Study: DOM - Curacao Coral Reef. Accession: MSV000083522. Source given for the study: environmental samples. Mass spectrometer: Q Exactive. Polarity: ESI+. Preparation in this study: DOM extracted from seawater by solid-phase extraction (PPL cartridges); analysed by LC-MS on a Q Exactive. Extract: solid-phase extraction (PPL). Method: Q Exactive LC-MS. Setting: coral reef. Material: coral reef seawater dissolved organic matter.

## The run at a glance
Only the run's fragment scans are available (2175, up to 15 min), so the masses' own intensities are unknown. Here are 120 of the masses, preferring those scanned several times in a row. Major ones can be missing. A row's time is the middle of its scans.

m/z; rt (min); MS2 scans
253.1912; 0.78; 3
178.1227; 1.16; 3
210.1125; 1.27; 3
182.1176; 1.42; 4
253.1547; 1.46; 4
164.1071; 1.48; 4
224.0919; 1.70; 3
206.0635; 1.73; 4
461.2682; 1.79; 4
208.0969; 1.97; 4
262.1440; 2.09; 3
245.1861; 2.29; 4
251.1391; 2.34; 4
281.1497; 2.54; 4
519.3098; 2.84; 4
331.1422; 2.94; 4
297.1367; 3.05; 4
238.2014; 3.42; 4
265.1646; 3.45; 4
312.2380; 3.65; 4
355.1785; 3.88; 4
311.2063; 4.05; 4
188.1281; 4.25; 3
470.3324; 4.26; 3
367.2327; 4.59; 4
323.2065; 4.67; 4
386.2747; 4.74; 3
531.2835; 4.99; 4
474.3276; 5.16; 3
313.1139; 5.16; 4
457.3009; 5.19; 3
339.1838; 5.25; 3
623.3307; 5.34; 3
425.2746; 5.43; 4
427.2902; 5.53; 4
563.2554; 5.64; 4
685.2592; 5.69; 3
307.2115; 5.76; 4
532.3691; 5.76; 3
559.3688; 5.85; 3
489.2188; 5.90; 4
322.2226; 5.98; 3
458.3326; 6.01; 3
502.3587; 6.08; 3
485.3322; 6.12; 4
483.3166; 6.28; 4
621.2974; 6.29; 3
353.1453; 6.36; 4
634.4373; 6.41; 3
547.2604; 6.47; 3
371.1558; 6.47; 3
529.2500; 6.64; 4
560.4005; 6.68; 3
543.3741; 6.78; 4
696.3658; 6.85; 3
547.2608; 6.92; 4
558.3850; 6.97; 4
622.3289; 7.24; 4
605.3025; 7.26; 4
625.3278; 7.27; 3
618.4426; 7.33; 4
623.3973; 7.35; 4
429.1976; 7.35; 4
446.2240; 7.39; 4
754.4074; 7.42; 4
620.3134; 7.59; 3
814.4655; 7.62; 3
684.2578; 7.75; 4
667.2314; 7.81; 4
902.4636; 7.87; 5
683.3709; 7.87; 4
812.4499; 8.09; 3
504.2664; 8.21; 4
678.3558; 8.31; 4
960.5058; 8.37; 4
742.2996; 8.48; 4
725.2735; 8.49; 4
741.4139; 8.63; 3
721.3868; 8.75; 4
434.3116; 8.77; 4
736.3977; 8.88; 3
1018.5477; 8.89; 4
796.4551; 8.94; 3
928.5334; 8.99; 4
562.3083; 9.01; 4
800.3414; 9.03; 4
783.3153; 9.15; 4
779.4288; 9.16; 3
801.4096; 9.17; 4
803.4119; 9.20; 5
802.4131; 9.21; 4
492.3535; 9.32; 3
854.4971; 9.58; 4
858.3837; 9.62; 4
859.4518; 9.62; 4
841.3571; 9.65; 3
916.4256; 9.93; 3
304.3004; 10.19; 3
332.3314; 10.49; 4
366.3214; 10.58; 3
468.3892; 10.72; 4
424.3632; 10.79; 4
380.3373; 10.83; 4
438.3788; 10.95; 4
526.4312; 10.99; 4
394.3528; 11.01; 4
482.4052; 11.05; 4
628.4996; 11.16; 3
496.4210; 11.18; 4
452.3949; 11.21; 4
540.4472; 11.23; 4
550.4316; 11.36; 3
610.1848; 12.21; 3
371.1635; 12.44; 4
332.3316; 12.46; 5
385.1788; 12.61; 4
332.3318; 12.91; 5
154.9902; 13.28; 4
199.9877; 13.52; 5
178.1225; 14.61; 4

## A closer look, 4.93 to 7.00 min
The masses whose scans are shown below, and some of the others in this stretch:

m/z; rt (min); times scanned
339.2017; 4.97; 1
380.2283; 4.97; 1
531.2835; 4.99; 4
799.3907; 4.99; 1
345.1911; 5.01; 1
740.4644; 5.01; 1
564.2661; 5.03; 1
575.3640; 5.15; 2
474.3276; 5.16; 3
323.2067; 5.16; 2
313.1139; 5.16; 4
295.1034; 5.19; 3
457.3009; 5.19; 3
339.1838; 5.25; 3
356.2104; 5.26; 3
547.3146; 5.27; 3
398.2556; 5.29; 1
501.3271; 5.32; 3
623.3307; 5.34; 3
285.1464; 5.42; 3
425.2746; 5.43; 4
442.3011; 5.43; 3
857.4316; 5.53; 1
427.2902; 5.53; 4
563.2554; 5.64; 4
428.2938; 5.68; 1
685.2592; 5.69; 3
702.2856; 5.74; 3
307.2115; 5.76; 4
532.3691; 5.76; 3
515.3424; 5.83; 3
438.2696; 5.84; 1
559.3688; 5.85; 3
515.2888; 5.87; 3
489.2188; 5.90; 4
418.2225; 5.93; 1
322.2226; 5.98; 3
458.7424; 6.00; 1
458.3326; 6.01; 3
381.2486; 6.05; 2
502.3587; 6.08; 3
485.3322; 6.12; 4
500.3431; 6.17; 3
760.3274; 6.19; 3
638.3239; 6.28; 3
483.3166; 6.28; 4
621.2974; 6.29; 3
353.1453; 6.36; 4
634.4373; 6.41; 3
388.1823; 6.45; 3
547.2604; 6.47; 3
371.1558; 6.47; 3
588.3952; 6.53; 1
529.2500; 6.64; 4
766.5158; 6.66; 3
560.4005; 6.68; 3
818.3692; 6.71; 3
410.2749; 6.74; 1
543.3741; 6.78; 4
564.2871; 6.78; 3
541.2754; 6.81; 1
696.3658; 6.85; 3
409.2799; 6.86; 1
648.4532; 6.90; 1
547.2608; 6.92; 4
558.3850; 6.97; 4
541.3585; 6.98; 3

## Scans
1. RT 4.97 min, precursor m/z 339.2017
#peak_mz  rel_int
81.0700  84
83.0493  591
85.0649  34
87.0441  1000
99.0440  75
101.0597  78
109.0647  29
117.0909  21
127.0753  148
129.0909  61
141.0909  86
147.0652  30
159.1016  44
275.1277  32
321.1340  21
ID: Ion C15H31O8+, likely [M+H]+ of C15H30O8; structure open.
Fragment ions:
- 159.1016 C8H15O3+ (loss of C7H16O5)
- 141.0909 C8H13O2+
- 129.0909 C7H13O2+
- 127.0753 C7H11O2+
- 101.0597 C5H9O2+
- 99.0440 C5H7O2+
- 87.0441 C4H7O2+
- 83.0493 C5H7O+
- 81.0700 C6H9+

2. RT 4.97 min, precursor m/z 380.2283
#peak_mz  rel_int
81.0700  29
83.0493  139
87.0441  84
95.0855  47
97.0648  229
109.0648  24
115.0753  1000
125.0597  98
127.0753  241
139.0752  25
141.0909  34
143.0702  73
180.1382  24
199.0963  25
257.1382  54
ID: Ion C17H34NO8+, likely [M+NH4]+ of C17H30O8; structure open.
Fragment ions:
- 143.0702 C7H11O3+
- 127.0753 C7H11O2+
- 125.0597 C7H9O2+
- 115.0753 C6H11O2+
- 97.0648 C6H9O+
- 95.0855 C7H11+
- 87.0441 C4H7O2+
- 83.0493 C5H7O+

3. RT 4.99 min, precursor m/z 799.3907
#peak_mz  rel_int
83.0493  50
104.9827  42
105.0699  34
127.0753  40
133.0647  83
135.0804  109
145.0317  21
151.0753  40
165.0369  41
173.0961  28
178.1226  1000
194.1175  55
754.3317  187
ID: Precursor loses C2H7N to 754.3317. Small ions: 135.0804 C9H11O+, 83.0493 C5H7O+.

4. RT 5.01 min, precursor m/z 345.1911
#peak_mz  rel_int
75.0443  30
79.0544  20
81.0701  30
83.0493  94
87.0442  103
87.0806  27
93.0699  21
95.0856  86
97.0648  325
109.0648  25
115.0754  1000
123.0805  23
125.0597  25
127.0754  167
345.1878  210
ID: Elutes with scan 2, and the two masses fit one molecule, C17H30O8, as [M+NH4]+ there and [M+H-H2O]+ here. The ion is then C17H29O7+.
Fragment ions:
- 345.1878 precursor
- 127.0754 C7H11O2+
- 115.0754 C6H11O2+
- 97.0648 C6H9O+
- 95.0856 C7H11+
- 87.0442 C4H7O2+
- 83.0493 C5H7O+

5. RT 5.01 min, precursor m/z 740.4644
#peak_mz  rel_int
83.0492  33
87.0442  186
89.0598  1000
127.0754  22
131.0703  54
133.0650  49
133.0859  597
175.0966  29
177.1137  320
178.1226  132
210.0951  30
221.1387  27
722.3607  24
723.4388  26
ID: [M+NH4]+ of C32H66O17; probably HO-PEG16-OH, OCCOCCOCCOCCOCCOCCOCCOCCOCCOCCOCCOCCOCCOCCOCCOCCO or a near isomer.
Candidates for C32H66O17 [M+NH4]+, with the chance of each:
- 0.23 HO-PEG16-OH, OCCOCCOCCOCCOCCOCCOCCOCCOCCOCCOCCOCCOCCOCCOCCOCCO
- 0.77 something else
Fragment ions:
- 178.1226 C11H16NO+
- 133.0859 C6H13O3+
- 133.0650 C9H9O+
- 131.0703 C6H11O3+
- 89.0598 C4H9O2+
- 87.0442 C4H7O2+

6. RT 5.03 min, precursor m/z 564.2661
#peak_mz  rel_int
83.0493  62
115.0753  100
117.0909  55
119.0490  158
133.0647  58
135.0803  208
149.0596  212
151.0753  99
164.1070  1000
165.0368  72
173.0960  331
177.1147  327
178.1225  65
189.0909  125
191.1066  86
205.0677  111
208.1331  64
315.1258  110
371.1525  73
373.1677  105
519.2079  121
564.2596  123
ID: Precursor loses C2H7N to 519.2079. Ranked ion formulas (unconfirmed): C26H46NO8S2+ 0.69. If right, neutral C26H45NO8S2, [M+H]+. If C26H46NO8S2+: peaks explained: 519.2079 C24H39O8S2+, 373.1677 C18H29O6S+, 371.1525 C18H27O6S+, 315.1258 C15H23O5S+, 208.1331 C12H18NO2+, 205.0677 C12H13OS+, 191.1066 C12H15O2+, 189.0909 C12H13O2+, 178.1225 C11H16NO+, 173.0960 C12H13O+, 165.0368 C9H9OS+, 164.1070 C10H14NO+, 151.0753 C9H11O2+, 149.0596 C9H9O2+, 135.0803 C9H11O+, 133.0647 C9H9O+, 119.0490 C8H7O+, 117.0909 C6H13O2+, 115.0753 C6H11O2+, 83.0493 C5H7O+.

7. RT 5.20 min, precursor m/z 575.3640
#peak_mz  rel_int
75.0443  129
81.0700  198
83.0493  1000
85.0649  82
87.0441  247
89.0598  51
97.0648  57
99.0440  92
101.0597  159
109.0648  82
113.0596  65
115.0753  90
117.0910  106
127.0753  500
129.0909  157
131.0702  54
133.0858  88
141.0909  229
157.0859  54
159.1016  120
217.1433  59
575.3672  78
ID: The ion is C26H55O13+. Another ion of the same compound would help confirm this.
Fragment ions:
- 575.3672 precursor
- 217.1433 C11H21O4+
- 159.1016 C8H15O3+
- 157.0859 C8H13O3+
- 141.0909 C8H13O2+
- 133.0858 C6H13O3+
- 131.0702 C6H11O3+
- 129.0909 C7H13O2+
- 127.0753 C7H11O2+
- 117.0910 C6H13O2+
- 115.0753 C6H11O2+
- 113.0596 C6H9O2+
- 109.0648 C7H9O+
- 101.0597 C5H9O2+
- 99.0440 C5H7O2+
- 97.0648 C6H9O+
- 89.0598 C4H9O2+
- 87.0441 C4H7O2+
- 85.0649 C5H9O+
- 83.0493 C5H7O+
- 81.0700 C6H9+
- 75.0443 C3H7O2+

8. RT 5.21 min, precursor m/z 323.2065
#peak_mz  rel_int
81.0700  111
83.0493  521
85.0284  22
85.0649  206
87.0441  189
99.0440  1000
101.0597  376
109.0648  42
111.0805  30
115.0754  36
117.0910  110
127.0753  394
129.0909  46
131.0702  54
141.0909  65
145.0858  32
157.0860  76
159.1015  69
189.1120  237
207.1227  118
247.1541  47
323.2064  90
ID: The ion is C15H31O7+.
Fragment ions:
- 323.2064 precursor
- 247.1541 C12H23O5+ (loss of C3H8O2)
- 207.1227 C9H19O5+ (loss of C6H12O2)
- 189.1120 C9H17O4+ (loss of C6H14O3)
- 159.1015 C8H15O3+ (loss of C7H16O4)
- 157.0860 C8H13O3+
- 141.0909 C8H13O2+
- 131.0702 C6H11O3+ (loss of C9H20O4)
- 129.0909 C7H13O2+ (loss of C8H18O5)
- 127.0753 C7H11O2+
- 117.0910 C6H13O2+
- 109.0648 C7H9O+
- 101.0597 C5H9O2+
- 99.0440 C5H7O2+
- 87.0441 C4H7O2+
- 85.0649 C5H9O+
- 83.0493 C5H7O+
- 81.0700 C6H9+

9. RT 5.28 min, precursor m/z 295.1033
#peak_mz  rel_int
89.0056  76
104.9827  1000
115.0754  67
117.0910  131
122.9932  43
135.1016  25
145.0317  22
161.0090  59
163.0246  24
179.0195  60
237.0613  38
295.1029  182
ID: The ion is C12H23O4S2+. Another ion of the same compound would help confirm this.
Fragment ions:
- 295.1029 precursor
- 179.0195 C6H11O2S2+ (loss of C6H12O2)
- 161.0090 C6H9OS2+ (loss of C6H14O3)
- 122.9932 C3H7OS2+ (loss of C9H16O3)
- 117.0910 C6H13O2+ (loss of C6H10O2S2)
- 115.0754 C6H11O2+ (loss of C6H12O2S2)
- 104.9827 C3H5S2+ (loss of C9H18O4)
- 89.0056 C3H5OS+

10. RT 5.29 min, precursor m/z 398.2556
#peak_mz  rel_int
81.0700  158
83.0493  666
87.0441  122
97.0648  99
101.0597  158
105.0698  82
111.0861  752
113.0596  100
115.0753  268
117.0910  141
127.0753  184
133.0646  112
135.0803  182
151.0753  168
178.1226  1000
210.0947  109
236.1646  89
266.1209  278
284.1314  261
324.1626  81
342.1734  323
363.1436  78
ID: Small ions: 135.0803 C9H11O+, 127.0753 C7H11O2+, 117.0910 C6H13O2+, 115.0753 C6H11O2+, 113.0596 C6H9O2+, 105.0698 C8H9+, 101.0597 C5H9O2+, 97.0648 C6H9O+, 87.0441 C4H7O2+, 83.0493 C5H7O+, 81.0700 C6H9+.

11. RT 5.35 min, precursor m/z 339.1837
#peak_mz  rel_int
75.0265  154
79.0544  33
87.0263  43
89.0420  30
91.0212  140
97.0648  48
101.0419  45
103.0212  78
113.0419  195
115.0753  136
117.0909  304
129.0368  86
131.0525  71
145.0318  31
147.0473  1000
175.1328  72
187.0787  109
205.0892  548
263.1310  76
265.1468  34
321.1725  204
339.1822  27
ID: Best ion formula, uncertain: C15H31O6S+. Another ion of the same compound would help confirm this.
Fragment ions:
- 339.1822 precursor
- 321.1725 C15H29O5S+ (loss of H2O)
- 263.1310 C12H23O4S+ (loss of C3H8O2)
- 205.0892 C9H17O3S+ (loss of C6H14O3)
- 175.1328 C9H19O3+ (loss of C6H12O3S)
- 147.0473 C6H11O2S+ (loss of C9H20O4)
- 131.0525 C6H11OS+
- 129.0368 C6H9OS+
- 117.0909 C6H13O2+
- 115.0753 C6H11O2+
- 113.0419 C6H9S+
- 103.0212 C4H7OS+
- 101.0419 C5H9S+
- 97.0648 C6H9O+
- 91.0212 C3H7OS+
- 87.0263 C4H7S+
- 75.0265 C3H7S+

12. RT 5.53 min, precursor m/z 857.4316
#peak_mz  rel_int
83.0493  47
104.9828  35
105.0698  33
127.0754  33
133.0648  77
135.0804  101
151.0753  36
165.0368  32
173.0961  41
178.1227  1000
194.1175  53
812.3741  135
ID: Precursor loses C2H7N to 812.3741. Small ions: 135.0804 C9H11O+.

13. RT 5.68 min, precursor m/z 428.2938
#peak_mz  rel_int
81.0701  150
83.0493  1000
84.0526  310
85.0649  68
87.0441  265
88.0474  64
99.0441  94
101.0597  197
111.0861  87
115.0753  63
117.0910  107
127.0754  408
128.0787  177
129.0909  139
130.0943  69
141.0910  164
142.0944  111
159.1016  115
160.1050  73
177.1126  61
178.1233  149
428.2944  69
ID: Ion C20H43O9+, likely [M+H]+ of C20H42O9; structure open. What was isolated is the M+1 isotope of that ion.

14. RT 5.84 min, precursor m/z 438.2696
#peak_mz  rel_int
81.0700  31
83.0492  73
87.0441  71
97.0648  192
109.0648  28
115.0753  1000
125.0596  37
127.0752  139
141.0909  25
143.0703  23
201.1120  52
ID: Ion C20H40NO9+, likely [M+NH4]+ of C20H36O9; structure open.
Fragment ions:
- 201.1120 C10H17O4+
- 127.0752 C7H11O2+
- 115.0753 C6H11O2+
- 97.0648 C6H9O+
- 87.0441 C4H7O2+
- 83.0492 C5H7O+

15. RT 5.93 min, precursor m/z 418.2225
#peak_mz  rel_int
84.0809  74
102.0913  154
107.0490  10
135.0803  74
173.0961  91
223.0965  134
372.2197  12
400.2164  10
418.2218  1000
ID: The ion is C23H32NO6+. Likely class: Benzene and substituted derivatives.
Fragment ions:
- 418.2218 precursor
- 223.0965 C12H15O4+ (loss of C11H17NO2)
- 173.0961 C12H13O+
- 135.0803 C9H11O+
- 107.0490 C7H7O+
- 102.0913 C5H12NO+
- 84.0809 C5H10N+

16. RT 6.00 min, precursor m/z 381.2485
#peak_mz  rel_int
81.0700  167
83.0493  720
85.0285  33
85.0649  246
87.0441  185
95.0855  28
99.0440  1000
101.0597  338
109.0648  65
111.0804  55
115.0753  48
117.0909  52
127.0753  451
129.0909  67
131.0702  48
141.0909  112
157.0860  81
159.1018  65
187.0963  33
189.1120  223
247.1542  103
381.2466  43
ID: Ion C18H37O8+, likely [M+H]+ of C18H36O8; structure open.
Fragment ions:
- 381.2466 precursor
- 247.1542 C12H23O5+ (loss of C6H14O3)
- 189.1120 C9H17O4+ (loss of C9H20O4)
- 159.1018 C8H15O3+
- 157.0860 C8H13O3+
- 141.0909 C8H13O2+
- 131.0702 C6H11O3+
- 129.0909 C7H13O2+
- 127.0753 C7H11O2+
- 117.0909 C6H13O2+
- 115.0753 C6H11O2+
- 111.0804 C7H11O+
- 109.0648 C7H9O+
- 101.0597 C5H9O2+
- 99.0440 C5H7O2+
- 87.0441 C4H7O2+
- 85.0649 C5H9O+
- 83.0493 C5H7O+
- 81.0700 C6H9+

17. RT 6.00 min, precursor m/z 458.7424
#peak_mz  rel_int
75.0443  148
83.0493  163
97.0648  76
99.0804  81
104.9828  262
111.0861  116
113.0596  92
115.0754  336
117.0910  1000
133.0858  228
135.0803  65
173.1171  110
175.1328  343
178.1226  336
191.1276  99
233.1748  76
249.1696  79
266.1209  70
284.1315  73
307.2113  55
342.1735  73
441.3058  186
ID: Small ions: 173.1171 C9H17O3+, 135.0803 C9H11O+, 133.0858 C6H13O3+, 117.0910 C6H13O2+, 115.0754 C6H11O2+, 113.0596 C6H9O2+, 99.0804 C6H11O+, 97.0648 C6H9O+, 83.0493 C5H7O+, 75.0443 C3H7O2+.

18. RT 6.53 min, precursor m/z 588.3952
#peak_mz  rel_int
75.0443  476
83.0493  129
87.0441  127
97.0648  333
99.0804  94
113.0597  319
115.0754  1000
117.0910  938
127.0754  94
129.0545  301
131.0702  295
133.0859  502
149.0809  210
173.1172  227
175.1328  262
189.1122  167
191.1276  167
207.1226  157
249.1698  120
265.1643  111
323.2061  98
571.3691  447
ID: Ion C27H58NO12+, likely [M+NH4]+ of C27H54O12; structure open.
Fragment ions:
- 571.3691 C27H55O12+ (loss of NH3)
- 323.2061 C15H31O7+
- 265.1643 C12H25O6+
- 249.1698 C12H25O5+
- 207.1226 C9H19O5+
- 191.1276 C9H19O4+
- 189.1122 C9H17O4+
- 175.1328 C9H19O3+
- 173.1172 C9H17O3+
- 149.0809 C6H13O4+
- 133.0859 C6H13O3+
- 131.0702 C6H11O3+
- 129.0545 C6H9O3+
- 127.0754 C7H11O2+
- 117.0910 C6H13O2+
- 115.0754 C6H11O2+
- 113.0597 C6H9O2+
- 99.0804 C6H11O+
- 97.0648 C6H9O+
- 87.0441 C4H7O2+
- 83.0493 C5H7O+
- 75.0443 C3H7O2+

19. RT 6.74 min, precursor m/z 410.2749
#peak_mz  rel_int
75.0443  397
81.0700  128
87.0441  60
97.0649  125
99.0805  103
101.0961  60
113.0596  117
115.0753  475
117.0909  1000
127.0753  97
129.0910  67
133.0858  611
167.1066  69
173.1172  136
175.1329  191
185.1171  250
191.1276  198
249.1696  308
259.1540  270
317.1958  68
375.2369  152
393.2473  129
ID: Ion C19H40NO8+, likely [M+NH4]+ of C19H36O8; structure open.
Fragment ions:
- 393.2473 C19H37O8+ (loss of NH3)
- 375.2369 C19H35O7+ (loss of H2O + NH3)
- 317.1958 C16H29O6+
- 249.1696 C12H25O5+ (loss of C7H15NO3)
- 191.1276 C9H19O4+
- 185.1171 C10H17O3+
- 175.1329 C9H19O3+
- 173.1172 C9H17O3+
- 167.1066 C10H15O2+
- 133.0858 C6H13O3+
- 129.0910 C7H13O2+
- 127.0753 C7H11O2+
- 117.0909 C6H13O2+
- 115.0753 C6H11O2+
- 113.0596 C6H9O2+
- 101.0961 C6H13O+
- 99.0805 C6H11O+
- 97.0649 C6H9O+
- 87.0441 C4H7O2+
- 81.0700 C6H9+
- 75.0443 C3H7O2+

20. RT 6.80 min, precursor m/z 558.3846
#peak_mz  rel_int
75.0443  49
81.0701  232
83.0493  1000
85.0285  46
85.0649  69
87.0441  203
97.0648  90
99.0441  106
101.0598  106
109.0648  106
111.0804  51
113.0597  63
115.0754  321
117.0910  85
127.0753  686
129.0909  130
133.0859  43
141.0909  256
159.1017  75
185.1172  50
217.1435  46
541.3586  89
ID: Ion C26H56NO11+, likely [M+NH4]+ of C26H52O11; structure open. A better scan would help confirm this.
Fragment ions:
- 541.3586 C26H53O11+ (loss of NH3)
- 217.1435 C11H21O4+
- 185.1172 C10H17O3+
- 159.1017 C8H15O3+
- 141.0909 C8H13O2+
- 133.0859 C6H13O3+
- 129.0909 C7H13O2+
- 127.0753 C7H11O2+
- 117.0910 C6H13O2+
- 115.0754 C6H11O2+
- 113.0597 C6H9O2+
- 111.0804 C7H11O+
- 109.0648 C7H9O+
- 101.0598 C5H9O2+
- 99.0441 C5H7O2+
- 97.0648 C6H9O+
- 87.0441 C4H7O2+
- 85.0649 C5H9O+
- 85.0285 C4H5O2+
- 83.0493 C5H7O+
- 81.0701 C6H9+
- 75.0443 C3H7O2+

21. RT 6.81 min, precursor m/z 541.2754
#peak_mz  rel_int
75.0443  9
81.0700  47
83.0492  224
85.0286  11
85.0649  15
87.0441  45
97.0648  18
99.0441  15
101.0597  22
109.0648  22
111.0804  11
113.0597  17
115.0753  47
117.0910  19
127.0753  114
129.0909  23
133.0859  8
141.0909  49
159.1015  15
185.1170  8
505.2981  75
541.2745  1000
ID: Precursor loses HCl to 505.2981. Small ions: 159.1015 C8H15O3+, 141.0909 C8H13O2+, 129.0909 C7H13O2+, 127.0753 C7H11O2+, 117.0910 C6H13O2+, 115.0753 C6H11O2+, 113.0597 C6H9O2+, 111.0804 C7H11O+, 109.0648 C7H9O+, 101.0597 C5H9O2+, 99.0441 C5H7O2+, 97.0648 C6H9O+, 87.0441 C4H7O2+, 85.0649 C5H9O+, 83.0492 C5H7O+, 81.0700 C6H9+.

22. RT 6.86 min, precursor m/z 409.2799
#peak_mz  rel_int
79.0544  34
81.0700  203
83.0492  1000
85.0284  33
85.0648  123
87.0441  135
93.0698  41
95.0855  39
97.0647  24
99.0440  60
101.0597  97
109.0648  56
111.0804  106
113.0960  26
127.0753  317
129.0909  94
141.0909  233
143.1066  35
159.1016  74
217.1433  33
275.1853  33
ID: Ion C20H41O8+, likely [M+H]+ of C20H40O8; structure open. Likely class: Organooxygen compounds.
Fragment ions:
- 159.1016 C8H15O3+
- 141.0909 C8H13O2+
- 129.0909 C7H13O2+
- 127.0753 C7H11O2+
- 111.0804 C7H11O+
- 109.0648 C7H9O+
- 101.0597 C5H9O2+
- 99.0440 C5H7O2+
- 93.0698 C7H9+
- 87.0441 C4H7O2+
- 85.0648 C5H9O+
- 83.0492 C5H7O+
- 81.0700 C6H9+

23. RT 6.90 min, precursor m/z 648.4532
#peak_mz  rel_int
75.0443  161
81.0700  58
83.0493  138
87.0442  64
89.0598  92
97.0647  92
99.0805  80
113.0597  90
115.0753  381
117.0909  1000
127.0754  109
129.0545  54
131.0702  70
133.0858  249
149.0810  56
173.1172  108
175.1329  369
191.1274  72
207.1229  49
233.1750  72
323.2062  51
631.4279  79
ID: Ion C30H66NO13+, likely [M+NH4]+ of C30H62O13; structure open.
Fragment ions:
- 631.4279 C30H63O13+ (loss of NH3)
- 323.2062 C15H31O7+
- 233.1750 C12H25O4+
- 207.1229 C9H19O5+
- 191.1274 C9H19O4+
- 175.1329 C9H19O3+
- 173.1172 C9H17O3+
- 149.0810 C6H13O4+
- 133.0858 C6H13O3+
- 131.0702 C6H11O3+
- 129.0545 C6H9O3+
- 127.0754 C7H11O2+
- 117.0909 C6H13O2+
- 115.0753 C6H11O2+
- 113.0597 C6H9O2+
- 99.0805 C6H11O+
- 97.0647 C6H9O+
- 89.0598 C4H9O2+
- 87.0442 C4H7O2+
- 83.0493 C5H7O+
- 81.0700 C6H9+
- 75.0443 C3H7O2+

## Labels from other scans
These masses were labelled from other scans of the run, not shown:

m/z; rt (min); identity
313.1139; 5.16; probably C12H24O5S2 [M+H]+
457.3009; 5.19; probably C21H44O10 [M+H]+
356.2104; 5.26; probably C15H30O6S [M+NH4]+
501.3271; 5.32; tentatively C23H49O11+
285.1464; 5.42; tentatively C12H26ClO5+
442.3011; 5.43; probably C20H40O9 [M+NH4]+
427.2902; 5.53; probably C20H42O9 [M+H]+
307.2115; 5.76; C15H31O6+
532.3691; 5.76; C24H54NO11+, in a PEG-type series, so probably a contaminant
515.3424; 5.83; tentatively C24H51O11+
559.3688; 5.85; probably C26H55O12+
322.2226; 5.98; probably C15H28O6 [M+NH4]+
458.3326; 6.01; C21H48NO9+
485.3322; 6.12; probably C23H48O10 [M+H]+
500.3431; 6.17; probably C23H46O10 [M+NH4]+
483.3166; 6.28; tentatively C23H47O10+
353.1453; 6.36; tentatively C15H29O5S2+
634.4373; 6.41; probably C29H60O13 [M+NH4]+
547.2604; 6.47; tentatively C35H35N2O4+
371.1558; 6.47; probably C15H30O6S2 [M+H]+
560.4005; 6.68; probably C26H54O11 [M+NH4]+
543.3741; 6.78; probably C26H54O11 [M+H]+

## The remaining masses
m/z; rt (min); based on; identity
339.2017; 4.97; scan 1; probably C15H30O8 [M+H]+
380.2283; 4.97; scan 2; probably C17H30O8 [M+NH4]+
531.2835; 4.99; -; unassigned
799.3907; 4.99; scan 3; unassigned
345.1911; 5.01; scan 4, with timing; probably [M+H-H2O]+ of the molecule that gives 380.2283 (C17H30O8)
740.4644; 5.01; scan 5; likely HO-PEG16-OH or an isomer, C32H66O17 [M+NH4]+, usually a lab contaminant
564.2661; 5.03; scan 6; unassigned
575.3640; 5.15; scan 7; probably C26H55O13+
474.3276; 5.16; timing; probably [M+NH4]+ of the molecule that gives 457.3009 (C21H44O10)
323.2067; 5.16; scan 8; C15H31O7+
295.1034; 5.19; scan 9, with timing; probably [M+H-H2O]+ of the molecule that gives 313.1139 (C12H24O5S2)
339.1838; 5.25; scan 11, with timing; probably [M+H]+ of the molecule that gives 356.2104 (C15H30O6S)
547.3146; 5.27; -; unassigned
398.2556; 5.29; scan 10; unassigned
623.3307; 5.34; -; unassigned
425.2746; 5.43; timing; probably [M+H]+ of the molecule that gives 442.3011 (C20H40O9)
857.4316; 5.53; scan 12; unassigned
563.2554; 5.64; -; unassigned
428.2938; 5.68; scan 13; perhaps an isotope peak of C20H43O9+
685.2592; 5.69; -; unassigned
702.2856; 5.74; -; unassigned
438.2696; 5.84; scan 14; probably C20H36O9 [M+NH4]+
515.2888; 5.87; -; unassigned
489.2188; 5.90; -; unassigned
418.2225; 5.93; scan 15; C23H32NO6+
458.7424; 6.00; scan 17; unassigned
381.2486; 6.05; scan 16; probably C18H36O8 [M+H]+
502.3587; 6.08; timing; probably [M+NH4]+ of the molecule that gives 485.3322 (C23H48O10)
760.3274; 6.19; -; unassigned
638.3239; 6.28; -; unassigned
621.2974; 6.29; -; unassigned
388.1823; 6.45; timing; probably [M+NH4]+ of the molecule that gives 371.1558 (C15H30O6S2)
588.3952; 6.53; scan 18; probably C27H54O12 [M+NH4]+
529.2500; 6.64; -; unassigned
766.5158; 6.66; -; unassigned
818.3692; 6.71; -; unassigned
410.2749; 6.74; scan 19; probably C19H36O8 [M+NH4]+
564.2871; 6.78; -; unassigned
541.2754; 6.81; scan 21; unassigned
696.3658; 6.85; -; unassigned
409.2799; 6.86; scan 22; probably C20H40O8 [M+H]+
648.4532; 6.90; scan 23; probably C30H62O13 [M+NH4]+
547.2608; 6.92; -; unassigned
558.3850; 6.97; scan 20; probably C26H52O11 [M+NH4]+
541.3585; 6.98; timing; probably [M+H]+ of the molecule that gives 558.3850 (C26H52O11)

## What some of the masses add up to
- At 4.97 min, 2 masses probably come from one molecule, C17H30O8: 380.2283 [M+NH4]+ and 345.1911 [M+H-H2O]+.
- At 5.16 min, 2 masses probably come from one molecule, C12H24O5S2: 313.1139 [M+H]+ and 295.1034 [M+H-H2O]+.
- At 5.19 min, 2 masses probably come from one molecule, C21H44O10: 457.3009 [M+H]+ and 474.3276 [M+NH4]+.
- At 5.26 min, 2 masses probably come from one molecule, C15H30O6S: 356.2104 [M+NH4]+ and 339.1838 [M+H]+.
- At 5.43 min, 2 masses probably come from one molecule, C20H40O9: 442.3011 [M+NH4]+ and 425.2746 [M+H]+.
- At 6.12 min, 2 masses probably come from one molecule, C23H48O10: 485.3322 [M+H]+ and 502.3587 [M+NH4]+.
- At 6.47 min, 2 masses probably come from one molecule, C15H30O6S2: 371.1558 [M+H]+ and 388.1823 [M+NH4]+.
- At 6.97 min, 2 masses probably come from one molecule, C26H52O11: 558.3850 [M+NH4]+ and 541.3585 [M+H]+.